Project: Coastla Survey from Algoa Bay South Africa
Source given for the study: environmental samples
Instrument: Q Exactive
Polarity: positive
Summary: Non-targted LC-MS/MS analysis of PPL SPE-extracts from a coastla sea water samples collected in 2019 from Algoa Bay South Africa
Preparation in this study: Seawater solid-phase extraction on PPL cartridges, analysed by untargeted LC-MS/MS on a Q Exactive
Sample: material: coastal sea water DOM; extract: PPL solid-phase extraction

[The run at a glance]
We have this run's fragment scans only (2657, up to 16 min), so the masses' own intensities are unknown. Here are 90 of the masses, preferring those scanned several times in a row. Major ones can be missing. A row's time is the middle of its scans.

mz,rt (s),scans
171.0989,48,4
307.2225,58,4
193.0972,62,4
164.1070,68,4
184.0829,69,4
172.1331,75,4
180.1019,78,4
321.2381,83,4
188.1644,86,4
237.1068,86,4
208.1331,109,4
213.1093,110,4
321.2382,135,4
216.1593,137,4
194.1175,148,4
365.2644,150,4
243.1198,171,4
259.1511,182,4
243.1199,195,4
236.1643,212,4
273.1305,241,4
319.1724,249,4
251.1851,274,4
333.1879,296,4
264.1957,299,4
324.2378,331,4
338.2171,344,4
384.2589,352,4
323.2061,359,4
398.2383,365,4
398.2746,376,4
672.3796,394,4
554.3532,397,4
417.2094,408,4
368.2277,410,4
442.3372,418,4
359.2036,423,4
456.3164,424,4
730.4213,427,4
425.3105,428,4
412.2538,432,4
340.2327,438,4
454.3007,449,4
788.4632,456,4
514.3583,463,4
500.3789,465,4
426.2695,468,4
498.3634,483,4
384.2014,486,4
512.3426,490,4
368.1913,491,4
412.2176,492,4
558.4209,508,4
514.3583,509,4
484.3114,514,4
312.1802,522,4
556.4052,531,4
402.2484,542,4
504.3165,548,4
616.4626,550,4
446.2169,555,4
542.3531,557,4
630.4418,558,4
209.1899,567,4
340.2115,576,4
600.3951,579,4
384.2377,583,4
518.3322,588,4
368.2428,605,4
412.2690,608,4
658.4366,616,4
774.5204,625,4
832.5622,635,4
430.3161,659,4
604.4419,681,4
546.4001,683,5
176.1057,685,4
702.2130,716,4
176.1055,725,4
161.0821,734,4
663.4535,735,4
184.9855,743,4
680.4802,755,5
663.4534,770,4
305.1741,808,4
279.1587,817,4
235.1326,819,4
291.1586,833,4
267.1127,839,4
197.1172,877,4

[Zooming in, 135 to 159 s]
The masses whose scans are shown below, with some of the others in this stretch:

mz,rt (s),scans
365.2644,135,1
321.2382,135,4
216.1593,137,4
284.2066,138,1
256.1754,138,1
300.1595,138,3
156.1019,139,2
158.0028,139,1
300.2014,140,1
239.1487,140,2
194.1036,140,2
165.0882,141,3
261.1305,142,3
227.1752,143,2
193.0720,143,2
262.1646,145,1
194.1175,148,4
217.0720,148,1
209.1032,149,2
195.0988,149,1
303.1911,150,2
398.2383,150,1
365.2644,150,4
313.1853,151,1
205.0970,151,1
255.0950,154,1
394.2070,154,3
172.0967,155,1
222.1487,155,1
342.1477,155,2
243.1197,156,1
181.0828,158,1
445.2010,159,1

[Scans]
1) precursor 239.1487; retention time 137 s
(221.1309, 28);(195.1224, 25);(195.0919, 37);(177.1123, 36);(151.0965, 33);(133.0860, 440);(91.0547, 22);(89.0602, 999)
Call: Assigned product ions: 133.0860 C6H13O3+, 89.0602 C4H9O2+. Composition C10H23O6+; not identified further. May be an in-source fragment. Estimated probability 1.00.

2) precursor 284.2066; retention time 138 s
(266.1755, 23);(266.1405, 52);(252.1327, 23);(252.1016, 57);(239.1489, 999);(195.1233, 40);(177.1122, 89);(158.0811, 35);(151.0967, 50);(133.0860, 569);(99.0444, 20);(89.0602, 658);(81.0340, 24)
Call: Mass differences fit C2H7N to 239.1489. Tentatively 3,6,9,12,15-Pentaoxaheptadecan-1-ol, CCOCCOCCOCCOCCOCCO (C12H26O6, [M+NH4]+). Estimated probability 0.54. Likely class: Organooxygen compounds.
Ranked candidates for C12H26O6 [M+NH4]+:
3,6,9,12,15-Pentaoxaheptadecan-1-ol, CCOCCOCCOCCOCCOCCO: 0.54
something else: 0.46

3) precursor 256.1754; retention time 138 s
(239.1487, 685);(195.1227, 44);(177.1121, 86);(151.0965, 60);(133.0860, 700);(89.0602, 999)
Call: Best structure, with high confidence: pentaethylene glycol, OCCOCCOCCOCCOCCO (C10H22O6, [M+NH4]+). Estimated probability 0.91.
Ranked candidates for C10H22O6 [M+NH4]+:
pentaethylene glycol, OCCOCCOCCOCCOCCO: 0.91
something else: 0.09

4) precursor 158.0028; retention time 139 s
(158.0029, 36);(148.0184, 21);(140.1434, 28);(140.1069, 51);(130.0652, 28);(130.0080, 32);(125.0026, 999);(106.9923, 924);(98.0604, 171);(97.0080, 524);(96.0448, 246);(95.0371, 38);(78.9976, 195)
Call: Not annotated.

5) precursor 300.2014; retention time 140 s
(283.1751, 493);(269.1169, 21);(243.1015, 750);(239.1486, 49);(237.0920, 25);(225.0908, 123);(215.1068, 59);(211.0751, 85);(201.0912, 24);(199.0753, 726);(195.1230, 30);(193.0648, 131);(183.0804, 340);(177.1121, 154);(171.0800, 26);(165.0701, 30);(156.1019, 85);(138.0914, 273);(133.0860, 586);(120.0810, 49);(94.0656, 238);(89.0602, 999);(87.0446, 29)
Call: Mass differences fit NH3 to 283.1751. Tentative composition C12H30NO7+. Estimated probability 0.69.

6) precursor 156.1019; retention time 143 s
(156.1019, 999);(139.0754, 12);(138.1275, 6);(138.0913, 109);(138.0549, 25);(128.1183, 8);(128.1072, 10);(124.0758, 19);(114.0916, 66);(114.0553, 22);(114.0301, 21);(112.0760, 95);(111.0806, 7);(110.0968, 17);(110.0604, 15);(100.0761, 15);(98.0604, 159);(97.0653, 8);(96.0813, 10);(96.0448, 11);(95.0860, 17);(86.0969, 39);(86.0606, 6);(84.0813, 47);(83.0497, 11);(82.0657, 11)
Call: Composition C8H14NO2+; not identified further. Estimated probability 0.99.

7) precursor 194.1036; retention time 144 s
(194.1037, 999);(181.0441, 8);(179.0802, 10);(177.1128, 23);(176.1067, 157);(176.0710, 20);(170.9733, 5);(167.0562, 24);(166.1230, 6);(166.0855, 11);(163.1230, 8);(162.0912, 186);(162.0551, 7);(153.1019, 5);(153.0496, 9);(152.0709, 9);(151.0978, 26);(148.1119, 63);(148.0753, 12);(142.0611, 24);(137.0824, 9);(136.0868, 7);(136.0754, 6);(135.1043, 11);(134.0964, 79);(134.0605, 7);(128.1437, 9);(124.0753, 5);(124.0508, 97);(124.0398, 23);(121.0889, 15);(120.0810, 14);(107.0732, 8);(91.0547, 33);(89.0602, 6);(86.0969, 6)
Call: Mass differences fit HNCO to 151.0978. Tentative composition C8H12N5O+. The call may need more than this one scan.

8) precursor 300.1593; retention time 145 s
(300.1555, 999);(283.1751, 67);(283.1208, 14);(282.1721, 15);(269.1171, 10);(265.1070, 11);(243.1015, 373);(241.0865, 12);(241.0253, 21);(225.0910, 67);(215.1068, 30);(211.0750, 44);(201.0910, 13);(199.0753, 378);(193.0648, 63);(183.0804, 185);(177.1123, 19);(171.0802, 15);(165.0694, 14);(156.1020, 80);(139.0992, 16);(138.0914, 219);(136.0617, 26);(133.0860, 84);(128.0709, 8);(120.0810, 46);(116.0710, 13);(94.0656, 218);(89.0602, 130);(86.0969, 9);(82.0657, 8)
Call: Low-mass fragments fit 156.1020 C8H14NO2+, 138.0914 C8H12NO+, 133.0860 C6H13O3+, 94.0656 C6H8N+, 89.0602 C4H9O2+. Often a marker: 133.0860 (polyethylene glycol unit), 89.0602 (polyethylene glycol unit); isomers are possible. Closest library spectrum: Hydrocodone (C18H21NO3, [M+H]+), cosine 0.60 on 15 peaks; too weak to name it.

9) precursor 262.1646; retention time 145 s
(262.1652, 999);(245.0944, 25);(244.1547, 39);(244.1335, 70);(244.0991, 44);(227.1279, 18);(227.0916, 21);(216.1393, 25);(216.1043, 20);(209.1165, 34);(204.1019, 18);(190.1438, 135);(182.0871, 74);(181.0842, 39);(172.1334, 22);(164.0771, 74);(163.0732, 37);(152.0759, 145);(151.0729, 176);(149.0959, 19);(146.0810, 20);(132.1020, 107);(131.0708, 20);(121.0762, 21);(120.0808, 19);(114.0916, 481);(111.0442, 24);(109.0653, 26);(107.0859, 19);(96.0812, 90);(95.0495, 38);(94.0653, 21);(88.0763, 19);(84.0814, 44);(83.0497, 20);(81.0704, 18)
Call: Tentative composition C12H24NO5+. Estimated probability 0.65.

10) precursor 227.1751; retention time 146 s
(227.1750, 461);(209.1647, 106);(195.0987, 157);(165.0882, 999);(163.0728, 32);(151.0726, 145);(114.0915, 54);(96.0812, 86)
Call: Mass differences fit H2O to 209.1647. Tentative composition C12H23N2O2+. This scan alone may not settle the call. Much of the strong signal is not assigned to this ion.

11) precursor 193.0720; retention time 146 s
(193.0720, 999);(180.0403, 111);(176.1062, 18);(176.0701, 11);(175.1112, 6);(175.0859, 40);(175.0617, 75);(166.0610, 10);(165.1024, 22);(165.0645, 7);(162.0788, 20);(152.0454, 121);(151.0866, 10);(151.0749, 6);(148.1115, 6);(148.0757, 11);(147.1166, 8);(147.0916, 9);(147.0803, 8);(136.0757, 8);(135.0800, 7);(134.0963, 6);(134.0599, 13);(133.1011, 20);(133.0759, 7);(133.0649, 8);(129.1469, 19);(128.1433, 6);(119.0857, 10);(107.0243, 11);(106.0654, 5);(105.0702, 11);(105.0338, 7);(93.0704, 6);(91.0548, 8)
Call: Mass differences fit H2O to 175.0617. Assigned ions: 175.0617 C8H7N4O+, 166.0610 C7H8N3O2+, 152.0454 C6H6N3O2+, 107.0243 C5H3N2O+, 106.0654 C7H8N+. Tentative composition C8H9N4O2+.

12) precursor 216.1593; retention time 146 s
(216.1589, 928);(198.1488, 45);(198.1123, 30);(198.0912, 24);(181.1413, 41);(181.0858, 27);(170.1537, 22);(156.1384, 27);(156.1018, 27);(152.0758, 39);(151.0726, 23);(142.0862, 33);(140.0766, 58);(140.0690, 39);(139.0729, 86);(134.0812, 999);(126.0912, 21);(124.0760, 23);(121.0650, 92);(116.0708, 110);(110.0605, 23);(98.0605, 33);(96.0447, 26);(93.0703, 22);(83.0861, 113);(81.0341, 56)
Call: Peaks explained: 134.0812 C5H12NO3+, 121.0650 C8H9O+, 116.0708 C5H10NO2+, 83.0861 C6H11+. Likely formula C11H21NO3 ([M+H]+, ion C11H22NO3+). Estimated probability 0.95.

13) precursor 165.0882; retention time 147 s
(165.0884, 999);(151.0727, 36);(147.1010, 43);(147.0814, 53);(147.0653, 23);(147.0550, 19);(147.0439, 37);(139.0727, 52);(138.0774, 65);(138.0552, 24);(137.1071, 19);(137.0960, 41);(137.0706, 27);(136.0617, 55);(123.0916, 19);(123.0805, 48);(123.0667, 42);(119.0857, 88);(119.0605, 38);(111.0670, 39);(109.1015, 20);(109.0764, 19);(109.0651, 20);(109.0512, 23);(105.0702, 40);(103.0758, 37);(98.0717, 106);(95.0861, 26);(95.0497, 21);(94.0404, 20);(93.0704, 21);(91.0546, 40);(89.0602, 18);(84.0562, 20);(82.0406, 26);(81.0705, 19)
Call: Mass differences fit HCN to 138.0774. Low-mass fragments fit 138.0774 C5H8N5+, 136.0617 C5H6N5+, 123.0805 C8H11O+, 123.0667 C5H7N4+, 98.0717 C4H8N3+. Often a marker: 136.0617 (protonated adenine); isomers are possible.

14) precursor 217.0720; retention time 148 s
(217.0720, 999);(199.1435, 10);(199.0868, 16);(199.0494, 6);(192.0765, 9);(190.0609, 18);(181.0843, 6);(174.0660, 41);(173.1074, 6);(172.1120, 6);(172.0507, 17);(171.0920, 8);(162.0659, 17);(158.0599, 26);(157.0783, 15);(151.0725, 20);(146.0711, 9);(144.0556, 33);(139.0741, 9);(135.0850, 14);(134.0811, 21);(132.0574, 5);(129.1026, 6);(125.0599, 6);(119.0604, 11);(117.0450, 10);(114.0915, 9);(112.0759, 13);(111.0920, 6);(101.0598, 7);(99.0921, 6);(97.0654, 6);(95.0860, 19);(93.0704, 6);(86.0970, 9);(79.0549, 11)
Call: Mass differences fit HCN to 190.0609, HNCO to 174.0660, CH3NO to 172.0507. Tentative composition C10H9N4O2+. The call may need more than this one scan.

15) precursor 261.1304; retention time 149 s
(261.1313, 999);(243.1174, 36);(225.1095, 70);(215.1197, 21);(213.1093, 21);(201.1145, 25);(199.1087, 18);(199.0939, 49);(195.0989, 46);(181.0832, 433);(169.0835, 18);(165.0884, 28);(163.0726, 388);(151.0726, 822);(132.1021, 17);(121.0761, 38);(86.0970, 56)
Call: Comes out with scan 3, and together they fit one molecule, C10H22O6, as [M+NH4]+ there and [M+Na]+ here. [M+Na]+ of C10H22O6, probably pentaethylene glycol, OCCOCCOCCOCCOCCO. This ion alone may not settle the call. Estimated probability 0.78.

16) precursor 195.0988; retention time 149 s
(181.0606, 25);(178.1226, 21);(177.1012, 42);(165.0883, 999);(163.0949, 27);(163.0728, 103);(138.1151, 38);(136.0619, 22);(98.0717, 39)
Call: Mass differences fit CH2O to 165.0883, CH4O to 163.0728. Tentative composition C9H16NaO3+. The call may need more than this one scan. Estimated probability 0.64.

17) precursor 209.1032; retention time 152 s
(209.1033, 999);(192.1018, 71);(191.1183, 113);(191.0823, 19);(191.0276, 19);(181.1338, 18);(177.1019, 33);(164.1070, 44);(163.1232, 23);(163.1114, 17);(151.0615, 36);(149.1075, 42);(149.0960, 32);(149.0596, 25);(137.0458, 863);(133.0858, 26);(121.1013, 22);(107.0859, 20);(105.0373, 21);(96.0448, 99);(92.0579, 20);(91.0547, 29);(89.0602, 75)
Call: Peaks explained: 151.0615 C6H7N4O+, 137.0458 C5H5N4O+, 96.0448 C5H6NO+. Tentative composition C9H13N4O2+. Estimated probability 0.75.

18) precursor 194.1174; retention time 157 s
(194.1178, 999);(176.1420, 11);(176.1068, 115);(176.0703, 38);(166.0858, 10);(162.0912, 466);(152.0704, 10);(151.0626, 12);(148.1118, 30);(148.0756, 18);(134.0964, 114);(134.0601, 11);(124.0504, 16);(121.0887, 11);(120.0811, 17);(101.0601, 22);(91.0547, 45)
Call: Likely formula C11H15NO2 ([M+H]+, ion C11H16NO2+). Estimated probability 0.89.

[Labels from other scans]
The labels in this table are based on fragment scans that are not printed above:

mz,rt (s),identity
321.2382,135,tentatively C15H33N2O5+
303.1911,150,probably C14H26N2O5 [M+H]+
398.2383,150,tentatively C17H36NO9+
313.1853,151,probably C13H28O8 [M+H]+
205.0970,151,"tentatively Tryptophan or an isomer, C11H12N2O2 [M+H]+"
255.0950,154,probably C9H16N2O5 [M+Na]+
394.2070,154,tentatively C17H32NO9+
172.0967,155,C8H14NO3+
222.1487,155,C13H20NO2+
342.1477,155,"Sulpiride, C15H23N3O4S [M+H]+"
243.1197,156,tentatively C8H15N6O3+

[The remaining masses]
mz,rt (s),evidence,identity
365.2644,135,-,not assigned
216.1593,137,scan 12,probably C11H21NO3 [M+H]+
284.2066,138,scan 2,"tentatively 3,6,9,12,15-Pentaoxaheptadecan-1-ol, C12H26O6 [M+NH4]+, usually a lab contaminant"
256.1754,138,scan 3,"pentaethylene glycol, C10H22O6 [M+NH4]+, usually a lab contaminant"
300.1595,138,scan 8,not assigned
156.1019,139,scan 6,C8H14NO2+
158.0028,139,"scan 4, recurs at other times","not assigned (perhaps background, or a peak's tail)"
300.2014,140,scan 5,"tentatively C12H30NO7+, in a PEG-type series, so probably a contaminant"
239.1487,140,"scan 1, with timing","probably [M+H]+ of the molecule that gives 256.1754 (pentaethylene glycol), usually a lab contaminant"
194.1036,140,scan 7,tentatively C8H12N5O+
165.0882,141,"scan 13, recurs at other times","not assigned (perhaps background, or a peak's tail)"
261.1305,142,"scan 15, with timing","probably [M+Na]+ of the molecule that gives 256.1754 (pentaethylene glycol), usually a lab contaminant"
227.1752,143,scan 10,tentatively C12H23N2O2+ (the spectrum may be mixed)
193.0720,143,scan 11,tentatively C8H9N4O2+
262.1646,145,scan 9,tentatively C12H24NO5+
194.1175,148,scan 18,probably C11H15NO2 [M+H]+
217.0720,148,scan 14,tentatively C10H9N4O2+
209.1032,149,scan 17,tentatively C9H13N4O2+
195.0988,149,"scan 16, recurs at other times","tentatively C9H16NaO3+ (perhaps background, or a peak's tail)"
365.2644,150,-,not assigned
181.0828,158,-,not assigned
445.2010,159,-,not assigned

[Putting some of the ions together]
- At 138 s, 3 masses probably come from one molecule, pentaethylene glycol (C10H22O6), usually a lab contaminant: 256.1754 [M+NH4]+, 239.1487 [M+H]+ and 261.1305 [M+Na]+.